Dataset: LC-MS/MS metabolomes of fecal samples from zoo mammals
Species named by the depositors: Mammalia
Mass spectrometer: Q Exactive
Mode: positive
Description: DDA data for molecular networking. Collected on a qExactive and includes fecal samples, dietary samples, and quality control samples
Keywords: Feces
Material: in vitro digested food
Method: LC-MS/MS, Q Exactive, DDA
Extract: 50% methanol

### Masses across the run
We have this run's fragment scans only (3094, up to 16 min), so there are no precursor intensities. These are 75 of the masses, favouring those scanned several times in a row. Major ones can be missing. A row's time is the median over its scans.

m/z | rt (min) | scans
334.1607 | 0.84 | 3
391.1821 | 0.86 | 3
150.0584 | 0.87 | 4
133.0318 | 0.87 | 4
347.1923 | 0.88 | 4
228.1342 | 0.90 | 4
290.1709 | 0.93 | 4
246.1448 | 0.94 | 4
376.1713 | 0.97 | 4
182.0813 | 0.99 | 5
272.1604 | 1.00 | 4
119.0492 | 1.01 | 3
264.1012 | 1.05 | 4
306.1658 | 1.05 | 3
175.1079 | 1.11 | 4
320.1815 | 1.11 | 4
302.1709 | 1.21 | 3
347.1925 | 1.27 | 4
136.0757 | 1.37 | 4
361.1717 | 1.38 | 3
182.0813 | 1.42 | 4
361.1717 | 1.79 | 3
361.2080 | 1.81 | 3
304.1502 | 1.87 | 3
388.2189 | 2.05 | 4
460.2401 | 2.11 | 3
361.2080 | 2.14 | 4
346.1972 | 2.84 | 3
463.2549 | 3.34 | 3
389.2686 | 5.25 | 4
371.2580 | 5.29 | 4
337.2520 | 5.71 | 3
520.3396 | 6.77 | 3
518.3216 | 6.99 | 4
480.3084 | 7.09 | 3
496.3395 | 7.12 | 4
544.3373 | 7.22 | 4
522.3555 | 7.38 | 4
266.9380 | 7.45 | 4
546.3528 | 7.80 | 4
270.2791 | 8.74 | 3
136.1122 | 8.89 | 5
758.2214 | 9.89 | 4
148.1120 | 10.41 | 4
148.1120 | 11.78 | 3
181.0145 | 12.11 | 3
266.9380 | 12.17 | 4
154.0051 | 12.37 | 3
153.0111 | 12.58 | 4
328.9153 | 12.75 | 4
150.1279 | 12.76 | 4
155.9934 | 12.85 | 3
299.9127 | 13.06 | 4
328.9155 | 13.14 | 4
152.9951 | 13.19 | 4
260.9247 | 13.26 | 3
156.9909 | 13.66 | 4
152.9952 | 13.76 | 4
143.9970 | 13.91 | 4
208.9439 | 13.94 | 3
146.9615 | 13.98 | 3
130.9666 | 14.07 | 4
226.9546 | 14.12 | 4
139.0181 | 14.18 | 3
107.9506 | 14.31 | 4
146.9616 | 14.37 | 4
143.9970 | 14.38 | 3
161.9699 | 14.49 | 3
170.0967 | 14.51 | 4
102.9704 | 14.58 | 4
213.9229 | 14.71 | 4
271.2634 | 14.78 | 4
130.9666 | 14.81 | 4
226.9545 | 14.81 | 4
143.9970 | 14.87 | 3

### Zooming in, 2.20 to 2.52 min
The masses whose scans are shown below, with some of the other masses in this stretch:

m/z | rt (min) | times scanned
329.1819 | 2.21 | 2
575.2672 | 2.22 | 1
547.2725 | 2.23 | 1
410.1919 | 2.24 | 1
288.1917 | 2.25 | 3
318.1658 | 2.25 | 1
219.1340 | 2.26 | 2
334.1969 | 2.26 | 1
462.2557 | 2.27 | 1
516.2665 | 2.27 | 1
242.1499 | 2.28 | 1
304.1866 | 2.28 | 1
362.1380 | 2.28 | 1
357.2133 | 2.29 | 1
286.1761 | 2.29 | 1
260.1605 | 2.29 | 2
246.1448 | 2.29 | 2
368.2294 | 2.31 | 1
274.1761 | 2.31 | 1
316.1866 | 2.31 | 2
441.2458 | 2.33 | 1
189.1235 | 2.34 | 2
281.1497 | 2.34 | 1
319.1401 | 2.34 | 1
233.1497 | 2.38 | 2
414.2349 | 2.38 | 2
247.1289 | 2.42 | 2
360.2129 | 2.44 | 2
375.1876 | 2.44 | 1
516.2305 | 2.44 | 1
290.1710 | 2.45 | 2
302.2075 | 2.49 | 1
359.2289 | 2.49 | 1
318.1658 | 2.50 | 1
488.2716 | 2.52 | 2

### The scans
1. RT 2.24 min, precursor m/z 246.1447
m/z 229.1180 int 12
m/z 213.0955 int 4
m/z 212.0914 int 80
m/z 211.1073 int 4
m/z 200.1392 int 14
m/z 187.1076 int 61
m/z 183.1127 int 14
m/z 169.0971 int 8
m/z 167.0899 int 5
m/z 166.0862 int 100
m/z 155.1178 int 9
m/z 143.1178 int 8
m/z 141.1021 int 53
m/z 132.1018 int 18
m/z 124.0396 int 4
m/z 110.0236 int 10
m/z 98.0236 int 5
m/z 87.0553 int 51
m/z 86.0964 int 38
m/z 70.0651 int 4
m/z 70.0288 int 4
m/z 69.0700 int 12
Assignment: Likely formula C10H19N3O4 ([M+H]+, ion C10H20N3O4+). (p = 0.99).
Candidates for C10H19N3O4 [M+H]+, with the chance of each:
- 18% Asparaginyl-Isoleucine, CCC(C)C(NC(=O)C(N)CC(N)=O)C(=O)O
- 4% Asn-Leu, CC(C)CC(NC(=O)C(N)CC(N)=O)C(=O)O
- 78% something else
Fragment ions:
- 229.1180: C10H17N2O4+ (NH3 lost)
- 211.1073: C10H15N2O3+ (H2O + NH3 lost)
- 200.1392: C9H18N3O2+ (CH2O2 lost)
- 187.1076: C8H15N2O3+ (C2H5NO lost)
- 183.1127: C9H15N2O2+ (CH5NO2 lost)
- 169.0971: C8H13N2O2+ (C2H7NO2 lost)
- 166.0862: C9H12NO2+
- 155.1178: C8H15N2O+ (C2H5NO3 lost)
- 143.1178: C7H15N2O+ (C3H5NO3 lost)
- 141.1021: C7H13N2O+ (C3H7NO3 lost)
- 132.1018: C6H14NO2+ (C4H6N2O2 lost)
- 124.0396: C6H6NO2+
- 110.0236: C5H4NO2+
- 98.0236: C4H4NO2+ (C6H16N2O2 lost)
- 87.0553: C3H7N2O+ (C7H13NO3 lost)
- 86.0964: C5H12N+ (C5H8N2O4 lost)
- 70.0288: C3H4NO+ (C7H16N2O3 lost)
- 69.0700: C5H9+ (C5H11N3O4 lost)

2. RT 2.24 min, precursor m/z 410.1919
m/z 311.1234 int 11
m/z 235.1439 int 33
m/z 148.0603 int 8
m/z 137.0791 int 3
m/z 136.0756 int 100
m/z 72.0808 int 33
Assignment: [M+H]+ of C19H27N3O7; a weak lead is Val-Tyr-Glu, CC(C)C(N)C(=O)NC(Cc1ccc(O)cc1)C(=O)NC(CCC(=O)O)C(=O)O or something close to it. (p = 0.51).
Candidates for C19H27N3O7 [M+H]+, with the chance of each:
- 10% Val-Tyr-Glu, CC(C)C(N)C(=O)NC(Cc1ccc(O)cc1)C(=O)NC(CCC(=O)O)C(=O)O
- 90% something else
Fragment ions:
- 311.1234: C14H19N2O6+ (C5H9NO lost)
- 235.1439: C13H19N2O2+ (C6H9NO5 lost)
- 148.0603: C5H10NO4+
- 136.0756: C8H10NO+
- 72.0808: C4H10N+

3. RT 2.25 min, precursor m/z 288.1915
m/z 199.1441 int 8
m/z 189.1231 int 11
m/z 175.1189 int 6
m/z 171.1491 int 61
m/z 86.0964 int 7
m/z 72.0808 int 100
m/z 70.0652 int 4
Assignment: Likely formula C13H25N3O4 ([M+H]+, ion C13H26N3O4+). (p = 0.99). Likely class: Polypeptides.
Candidates for C13H25N3O4 [M+H]+, with the chance of each:
- 27% Val-Val-Ala, CC(NC(=O)C(NC(=O)C(N)C(C)C)C(C)C)C(=O)O
- 7% Val-Ala-Val, CC(NC(=O)C(N)C(C)C)C(=O)NC(C(=O)O)C(C)C
- 66% something else
Fragment ions:
- 199.1441: C10H19N2O2+ (C3H7NO2 lost)
- 189.1231: C8H17N2O3+ (C5H9NO lost)
- 171.1491: C9H19N2O+ (C4H7NO3 lost)
- 86.0964: C5H12N+
- 72.0808: C4H10N+
- 70.0652: C4H8N+

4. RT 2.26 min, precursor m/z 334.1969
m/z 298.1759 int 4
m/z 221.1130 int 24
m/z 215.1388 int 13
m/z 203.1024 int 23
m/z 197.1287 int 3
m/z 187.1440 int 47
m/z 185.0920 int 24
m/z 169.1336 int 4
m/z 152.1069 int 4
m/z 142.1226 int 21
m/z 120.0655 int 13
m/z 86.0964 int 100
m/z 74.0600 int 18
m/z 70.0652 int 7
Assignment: [M+H]+ of C14H27N3O6; a weak lead is Thr-Thr-Ile, CCC(C)C(NC(=O)C(NC(=O)C(N)C(C)O)C(C)O)C(=O)O or something close to it. (p = 0.51). Likely class: Polypeptides.
Fragment ions:
- 221.1130: C8H17N2O5+ (C6H11NO lost)
- 215.1388: C10H19N2O3+ (C4H9NO3 lost)
- 203.1024: C8H15N2O4+ (C6H13NO2 lost)
- 187.1440: C9H19N2O2+ (C5H9NO4 lost)
- 185.0920: C8H13N2O3+ (C6H15NO3 lost)
- 152.1069: C9H14NO+ (C5H14N2O5 lost)
- 142.1226: C8H16NO+ (C6H12N2O5 lost)
- 120.0655: C4H10NO3+
- 86.0964: C5H12N+
- 74.0600: C3H8NO+
- 70.0652: C4H8N+

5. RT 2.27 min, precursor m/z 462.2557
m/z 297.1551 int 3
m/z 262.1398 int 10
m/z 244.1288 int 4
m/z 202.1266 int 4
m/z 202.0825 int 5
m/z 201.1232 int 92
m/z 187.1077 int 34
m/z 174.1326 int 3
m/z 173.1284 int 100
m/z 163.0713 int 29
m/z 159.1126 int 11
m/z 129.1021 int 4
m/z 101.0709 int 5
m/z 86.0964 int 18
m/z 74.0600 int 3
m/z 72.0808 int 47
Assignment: Best ion formula, uncertain: C19H36N5O8+. (p = 0.56).
Fragment ions:
- 262.1398: C10H20N3O5+
- 202.0825: C7H12N3O4+
- 201.1232: C9H17N2O3+
- 187.1077: C8H15N2O3+
- 173.1284: C8H17N2O2+
- 163.0713: C5H11N2O4+
- 159.1126: C7H15N2O2+
- 129.1021: C6H13N2O+
- 101.0709: C4H9N2O+
- 86.0964: C5H12N+
- 72.0808: C4H10N+

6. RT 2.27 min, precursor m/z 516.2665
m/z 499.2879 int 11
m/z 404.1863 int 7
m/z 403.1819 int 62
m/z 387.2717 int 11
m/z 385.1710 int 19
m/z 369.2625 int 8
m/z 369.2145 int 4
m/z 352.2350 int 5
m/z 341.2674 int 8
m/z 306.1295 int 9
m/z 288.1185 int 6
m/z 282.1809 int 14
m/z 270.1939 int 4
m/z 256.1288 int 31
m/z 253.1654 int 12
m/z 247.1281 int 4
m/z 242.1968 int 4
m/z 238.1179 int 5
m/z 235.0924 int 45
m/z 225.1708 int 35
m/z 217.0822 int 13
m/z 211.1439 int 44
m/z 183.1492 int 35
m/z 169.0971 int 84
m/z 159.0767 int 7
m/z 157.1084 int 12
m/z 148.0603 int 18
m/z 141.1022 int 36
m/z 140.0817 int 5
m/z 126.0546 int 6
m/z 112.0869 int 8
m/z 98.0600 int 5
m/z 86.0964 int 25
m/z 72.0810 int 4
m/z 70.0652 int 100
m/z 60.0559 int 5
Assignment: Likely formula C22H37N5O9 ([M+H]+, ion C22H38N5O9+). (p = 0.99). Likely class: Polypeptides.
Fragment ions:
- 403.1819: C16H27N4O8+ (C6H11NO lost)
- 385.1710: C16H25N4O7+ (C6H13NO2 lost)
- 352.2350: C17H30N5O3+ (C5H8O6 lost)
- 306.1295: C11H20N3O7+
- 288.1185: C11H18N3O6+
- 282.1809: C14H24N3O3+
- 256.1288: C11H18N3O4+
- 247.1281: C10H19N2O5+
- 238.1179: C11H16N3O3+
- 235.0924: C8H15N2O6+
- 225.1708: C11H21N4O+
- 217.0822: C8H13N2O5+
- 211.1439: C11H19N2O2+
- 183.1492: C10H19N2O+
- 169.0971: C8H13N2O2+
- 159.0767: C6H11N2O3+
- 157.1084: C6H13N4O+
- 148.0603: C5H10NO4+
- 141.1022: C7H13N2O+
- 140.0817: C6H10N3O+
- 126.0546: C6H8NO2+
- 112.0869: C5H10N3+
- 98.0600: C5H8NO+
- 86.0964: C5H12N+
- 70.0652: C4H8N+

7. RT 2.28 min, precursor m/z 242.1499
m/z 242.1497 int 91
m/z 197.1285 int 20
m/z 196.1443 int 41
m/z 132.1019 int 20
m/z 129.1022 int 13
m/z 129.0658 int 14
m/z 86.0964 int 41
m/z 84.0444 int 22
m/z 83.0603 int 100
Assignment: Composition C11H20N3O3+; not identified further. (p = 0.99).
Fragment ions:
- 242.1497: C11H20N3O3+ (precursor)
- 197.1285: C10H17N2O2+ (CH3NO lost)
- 196.1443: C10H18N3O+ (CH2O2 lost)
- 132.1019: C6H14NO2+ (C5H6N2O lost)
- 129.1022: C6H13N2O+ (C5H7NO2 lost)
- 129.0658: C5H9N2O2+ (C6H11NO lost)
- 86.0964: C5H12N+ (C6H8N2O3 lost)
- 84.0444: C4H6NO+ (C7H14N2O2 lost)
- 83.0603: C4H7N2+ (C7H13NO3 lost)

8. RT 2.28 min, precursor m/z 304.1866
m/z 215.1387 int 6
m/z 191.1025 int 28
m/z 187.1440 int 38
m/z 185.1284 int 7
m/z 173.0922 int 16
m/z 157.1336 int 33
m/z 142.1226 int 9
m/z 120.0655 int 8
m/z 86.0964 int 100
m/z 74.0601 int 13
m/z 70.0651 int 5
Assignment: Likely formula C13H25N3O5 ([M+H]+, ion C13H26N3O5+). (p = 0.97). Likely class: Polypeptides.
Candidates for C13H25N3O5 [M+H]+, with the chance of each:
- 23% Ile-Ala-Thr, CCC(C)C(N)C(=O)NC(C)C(=O)NC(C(=O)O)C(C)O
- 4% Ile-Thr-Ala, CCC(C)C(N)C(=O)NC(C(=O)NC(C)C(=O)O)C(C)O
- 73% something else
Fragment ions:
- 215.1387: C10H19N2O3+ (C3H7NO2 lost)
- 191.1025: C7H15N2O4+ (C6H11NO lost)
- 187.1440: C9H19N2O2+ (C4H7NO3 lost)
- 185.1284: C9H17N2O2+ (C4H9NO3 lost)
- 173.0922: C7H13N2O3+ (C6H13NO2 lost)
- 157.1336: C8H17N2O+ (C5H9NO4 lost)
- 142.1226: C8H16NO+ (C5H10N2O4 lost)
- 120.0655: C4H10NO3+ (C9H16N2O2 lost)
- 86.0964: C5H12N+
- 74.0601: C3H8NO+
- 70.0651: C4H8N+

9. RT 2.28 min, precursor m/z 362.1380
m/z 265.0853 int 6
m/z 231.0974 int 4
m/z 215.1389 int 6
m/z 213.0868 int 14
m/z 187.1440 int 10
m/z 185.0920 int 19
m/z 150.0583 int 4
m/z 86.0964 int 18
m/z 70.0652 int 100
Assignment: Likely formula C14H23N3O6S ([M+H]+, ion C14H24N3O6S+). (p = 0.98).
Candidates for C14H23N3O6S [M+H]+, with the chance of each:
- 50% Pro-Asp-Met, CSCCC(NC(=O)C(CC(=O)O)NC(=O)C1CCCN1)C(=O)O
- 50% something else
Fragment ions:
- 265.0853: C9H17N2O5S+ (C5H7NO lost)
- 231.0974: C9H15N2O5+ (C5H9NOS lost)
- 215.1389: C10H19N2O3+ (C4H5NO3S lost)
- 213.0868: C9H13N2O4+ (C5H11NO2S lost)
- 187.1440: C9H19N2O2+ (C5H5NO4S lost)
- 185.0920: C8H13N2O3+ (C6H11NO3S lost)
- 86.0964: C5H12N+
- 70.0652: C4H8N+

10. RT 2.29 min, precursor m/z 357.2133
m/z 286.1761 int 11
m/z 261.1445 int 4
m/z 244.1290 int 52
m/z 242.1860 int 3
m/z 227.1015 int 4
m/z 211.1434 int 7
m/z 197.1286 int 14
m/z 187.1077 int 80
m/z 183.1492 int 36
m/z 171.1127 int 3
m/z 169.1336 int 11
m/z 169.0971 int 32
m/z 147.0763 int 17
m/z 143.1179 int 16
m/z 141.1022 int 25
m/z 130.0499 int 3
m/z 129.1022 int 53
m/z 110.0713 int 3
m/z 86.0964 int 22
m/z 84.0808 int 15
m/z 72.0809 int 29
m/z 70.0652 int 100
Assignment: Likely formula C16H28N4O5 ([M+H]+, ion C16H29N4O5+). (p = 0.93).
Candidates for C16H28N4O5 [M+H]+, with the chance of each:
- 15% Leu-Pro-Gln, CC(C)CC(N)C(=O)N1CCCC1C(=O)NC(CCC(N)=O)C(=O)O
- 12% Ile-Pro-Gln, CCC(C)C(N)C(=O)N1CCCC1C(=O)NC(CCC(N)=O)C(=O)O
- 73% something else
Fragment ions:
- 286.1761: C13H24N3O4+ (C3H5NO lost)
- 261.1445: C11H21N2O5+ (C5H8N2 lost)
- 244.1290: C10H18N3O4+ (C6H11NO lost)
- 211.1434: C11H19N2O2+ (C5H10N2O3 lost)
- 197.1286: C10H17N2O2+ (C6H12N2O3 lost)
- 187.1077: C8H15N2O3+ (C8H14N2O2 lost)
- 183.1492: C10H19N2O+ (C6H10N2O4 lost)
- 169.1336: C9H17N2O+ (C7H12N2O4 lost)
- 169.0971: C8H13N2O2+ (C8H16N2O3 lost)
- 147.0763: C5H11N2O3+
- 143.1179: C7H15N2O+
- 141.1022: C7H13N2O+
- 129.1022: C6H13N2O+
- 86.0964: C5H12N+
- 84.0808: C5H10N+
- 72.0809: C4H10N+
- 70.0652: C4H8N+

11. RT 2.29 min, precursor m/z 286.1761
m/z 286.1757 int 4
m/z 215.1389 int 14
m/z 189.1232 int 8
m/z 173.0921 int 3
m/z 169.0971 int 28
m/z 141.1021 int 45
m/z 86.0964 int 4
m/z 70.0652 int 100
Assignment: [M+H]+ of C13H23N3O4; a weak lead is Ala-Pro-Val, CC(N)C(=O)N1CCCC1C(=O)NC(C(=O)O)C(C)C or something close to it. (p = 0.65).
Fragment ions:
- 286.1757: C13H24N3O4+ (precursor)
- 215.1389: C10H19N2O3+ (C3H5NO lost)
- 189.1232: C8H17N2O3+ (C5H7NO lost)
- 169.0971: C8H13N2O2+ (C5H11NO2 lost)
- 141.1021: C7H13N2O+ (C6H11NO3 lost)
- 70.0652: C4H8N+

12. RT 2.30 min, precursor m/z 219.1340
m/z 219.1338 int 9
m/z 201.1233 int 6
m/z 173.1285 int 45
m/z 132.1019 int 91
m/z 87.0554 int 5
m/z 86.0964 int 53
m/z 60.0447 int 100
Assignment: [M+H]+, C9H18N2O4, CC(C)CC(NC(=O)C(N)CO)C(=O)O, Serylleucine [level 2] Stereochemistry is not determined.
Fragment ions:
- 219.1338: C9H19N2O4+ (precursor)
- 201.1233: C9H17N2O3+ (H2O lost)
- 173.1285: C8H17N2O2+ (CH2O2 lost)
- 132.1019: C6H14NO2+ (C3H5NO2 lost)
- 87.0554: C3H7N2O+ (C6H12O3 lost)
- 86.0964: C5H12N+ (C4H7NO4 lost)
- 60.0447: C2H6NO+ (C7H13NO3 lost)

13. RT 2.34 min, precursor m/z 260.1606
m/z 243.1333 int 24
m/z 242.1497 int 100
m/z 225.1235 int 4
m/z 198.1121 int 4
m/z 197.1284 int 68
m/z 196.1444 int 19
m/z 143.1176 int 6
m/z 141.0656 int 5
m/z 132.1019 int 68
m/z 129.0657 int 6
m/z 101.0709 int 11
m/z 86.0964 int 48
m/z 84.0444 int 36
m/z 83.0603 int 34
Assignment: Likely formula C11H21N3O4 ([M+H]+, ion C11H22N3O4+). (p = 0.99). Likely class: Carboxylic acids and derivatives.
Candidates for C11H21N3O4 [M+H]+, with the chance of each:
- 10% Gln-Ile, CCC(C)C(NC(=O)C(N)CCC(N)=O)C(=O)O
- 6% Gln-Leu, CC(C)CC(NC(=O)C(N)CCC(N)=O)C(=O)O
- 84% something else
Fragment ions:
- 243.1333: C11H19N2O4+ (NH3 lost)
- 242.1497: C11H20N3O3+ (H2O lost)
- 197.1284: C10H17N2O2+ (CH5NO2 lost)
- 196.1444: C10H18N3O+ (CH2O2 + H2O lost)
- 143.1176: C7H15N2O+ (C4H7NO3 lost)
- 141.0656: C6H9N2O2+ (C5H13NO2 lost)
- 132.1019: C6H14NO2+ (C5H8N2O2 lost)
- 129.0657: C5H9N2O2+ (C6H13NO2 lost)
- 101.0709: C4H9N2O+ (C7H13NO3 lost)
- 86.0964: C5H12N+ (C6H10N2O4 lost)
- 84.0444: C4H6NO+ (C7H16N2O3 lost)
- 83.0603: C4H7N2+ (C7H15NO4 lost)

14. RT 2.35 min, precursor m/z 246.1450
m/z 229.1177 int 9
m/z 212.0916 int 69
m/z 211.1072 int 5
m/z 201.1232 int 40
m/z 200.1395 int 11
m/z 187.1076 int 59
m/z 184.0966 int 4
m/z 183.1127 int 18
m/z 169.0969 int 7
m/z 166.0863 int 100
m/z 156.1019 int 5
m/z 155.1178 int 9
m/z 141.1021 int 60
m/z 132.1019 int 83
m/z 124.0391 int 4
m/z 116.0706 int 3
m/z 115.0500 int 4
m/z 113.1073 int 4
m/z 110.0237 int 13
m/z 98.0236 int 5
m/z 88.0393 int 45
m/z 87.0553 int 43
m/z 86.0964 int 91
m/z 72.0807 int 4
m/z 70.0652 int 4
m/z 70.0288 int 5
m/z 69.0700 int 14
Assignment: Likely formula C10H19N3O4 ([M+H]+, ion C10H20N3O4+). (p = 1.00).
Candidates for C10H19N3O4 [M+H]+, with the chance of each:
- 12% Asn-Leu, CC(C)CC(NC(=O)C(N)CC(N)=O)C(=O)O
- 4% Asparaginyl-Isoleucine, CCC(C)C(NC(=O)C(N)CC(N)=O)C(=O)O
- 84% something else
Fragment ions:
- 229.1177: C10H17N2O4+ (NH3 lost)
- 211.1072: C10H15N2O3+ (H2O + NH3 lost)
- 201.1232: C9H17N2O3+ (CH3NO lost)
- 200.1395: C9H18N3O2+ (CH2O2 lost)
- 187.1076: C8H15N2O3+ (C2H5NO lost)
- 184.0966: C9H14NO3+ (CH6N2O lost)
- 183.1127: C9H15N2O2+ (CH5NO2 lost)
- 169.0969: C8H13N2O2+ (C2H7NO2 lost)
- 166.0863: C9H12NO2+
- 156.1019: C8H14NO2+ (C2H6N2O2 lost)
- 155.1178: C8H15N2O+ (C2H5NO3 lost)
- 141.1021: C7H13N2O+ (C3H7NO3 lost)
- 132.1019: C6H14NO2+ (C4H6N2O2 lost)
- 124.0391: C6H6NO2+
- 110.0237: C5H4NO2+
- 98.0236: C4H4NO2+ (C6H16N2O2 lost)
- 88.0393: C3H6NO2+ (C7H14N2O2 lost)
- 87.0553: C3H7N2O+ (C7H13NO3 lost)
- 86.0964: C5H12N+ (C5H8N2O4 lost)
- 72.0807: C4H10N+ (C6H10N2O4 lost)
- 70.0288: C3H4NO+ (C7H16N2O3 lost)
- 69.0700: C5H9+ (C5H11N3O4 lost)

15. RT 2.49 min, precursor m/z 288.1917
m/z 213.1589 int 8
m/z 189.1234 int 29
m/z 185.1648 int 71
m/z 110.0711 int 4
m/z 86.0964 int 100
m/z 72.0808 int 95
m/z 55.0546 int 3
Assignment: Likely formula C13H25N3O4 ([M+H]+, ion C13H26N3O4+). (p = 0.99).
Candidates for C13H25N3O4 [M+H]+, with the chance of each:
- 43% Ile-Val-Gly, CCC(C)C(N)C(=O)NC(C(=O)NCC(=O)O)C(C)C
- 4% Val-Ile-Gly, CCC(C)C(NC(=O)C(N)C(C)C)C(=O)NCC(=O)O
- 53% something else
Fragment ions:
- 213.1589: C11H21N2O2+ (C2H5NO2 lost)
- 189.1234: C8H17N2O3+ (C5H9NO lost)
- 185.1648: C10H21N2O+ (C3H5NO3 lost)
- 110.0711: C5H8N3+ (C8H18O4 lost)
- 86.0964: C5H12N+
- 72.0808: C4H10N+

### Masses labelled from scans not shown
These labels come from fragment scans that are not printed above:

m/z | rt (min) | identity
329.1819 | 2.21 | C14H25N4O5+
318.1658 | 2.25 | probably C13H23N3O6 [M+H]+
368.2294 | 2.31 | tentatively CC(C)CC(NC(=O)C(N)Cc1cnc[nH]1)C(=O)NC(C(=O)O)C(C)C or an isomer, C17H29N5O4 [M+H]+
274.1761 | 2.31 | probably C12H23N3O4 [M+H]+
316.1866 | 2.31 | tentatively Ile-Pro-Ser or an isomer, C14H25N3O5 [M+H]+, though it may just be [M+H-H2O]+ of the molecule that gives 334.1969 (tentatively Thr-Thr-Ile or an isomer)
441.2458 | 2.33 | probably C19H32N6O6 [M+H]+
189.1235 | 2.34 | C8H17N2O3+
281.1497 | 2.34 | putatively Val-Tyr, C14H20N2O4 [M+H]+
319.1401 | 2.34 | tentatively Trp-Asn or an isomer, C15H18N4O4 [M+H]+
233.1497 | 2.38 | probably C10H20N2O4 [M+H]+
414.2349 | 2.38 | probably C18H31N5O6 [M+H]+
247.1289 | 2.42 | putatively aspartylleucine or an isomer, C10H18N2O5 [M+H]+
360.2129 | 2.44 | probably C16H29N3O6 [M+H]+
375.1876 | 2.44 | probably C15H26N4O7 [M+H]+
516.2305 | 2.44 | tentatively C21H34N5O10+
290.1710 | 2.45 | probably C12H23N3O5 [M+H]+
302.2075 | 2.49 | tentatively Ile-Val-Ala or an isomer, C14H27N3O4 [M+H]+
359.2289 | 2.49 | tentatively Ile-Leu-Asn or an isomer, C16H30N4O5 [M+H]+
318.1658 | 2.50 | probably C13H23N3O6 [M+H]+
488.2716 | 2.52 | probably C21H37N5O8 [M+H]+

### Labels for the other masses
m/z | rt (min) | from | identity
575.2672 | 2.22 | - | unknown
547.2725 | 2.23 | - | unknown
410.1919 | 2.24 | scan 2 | tentatively Val-Tyr-Glu or an isomer, C19H27N3O7 [M+H]+
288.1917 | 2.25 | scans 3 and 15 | probably C13H25N3O4 [M+H]+
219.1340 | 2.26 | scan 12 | putatively Serylleucine or an isomer, C9H18N2O4 [M+H]+
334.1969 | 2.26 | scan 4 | tentatively Thr-Thr-Ile or an isomer, C14H27N3O6 [M+H]+
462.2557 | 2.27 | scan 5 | tentatively C19H36N5O8+
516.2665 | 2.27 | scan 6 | probably C22H37N5O9 [M+H]+
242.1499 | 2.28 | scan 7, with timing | probably [M+H-H2O]+ of the molecule that gives 260.1605 (C11H21N3O4)
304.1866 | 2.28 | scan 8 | probably C13H25N3O5 [M+H]+
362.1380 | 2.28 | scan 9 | probably C14H23N3O6S [M+H]+
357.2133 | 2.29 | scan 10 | probably C16H28N4O5 [M+H]+
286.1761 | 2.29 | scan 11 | tentatively Ala-Pro-Val or an isomer, C13H23N3O4 [M+H]+
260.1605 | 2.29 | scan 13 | probably C11H21N3O4 [M+H]+
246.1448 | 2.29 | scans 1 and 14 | probably C10H19N3O4 [M+H]+

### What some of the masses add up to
- At 2.29 min, 2 masses probably come from one molecule, C11H21N3O4: 260.1605 [M+H]+ and 242.1499 [M+H-H2O]+.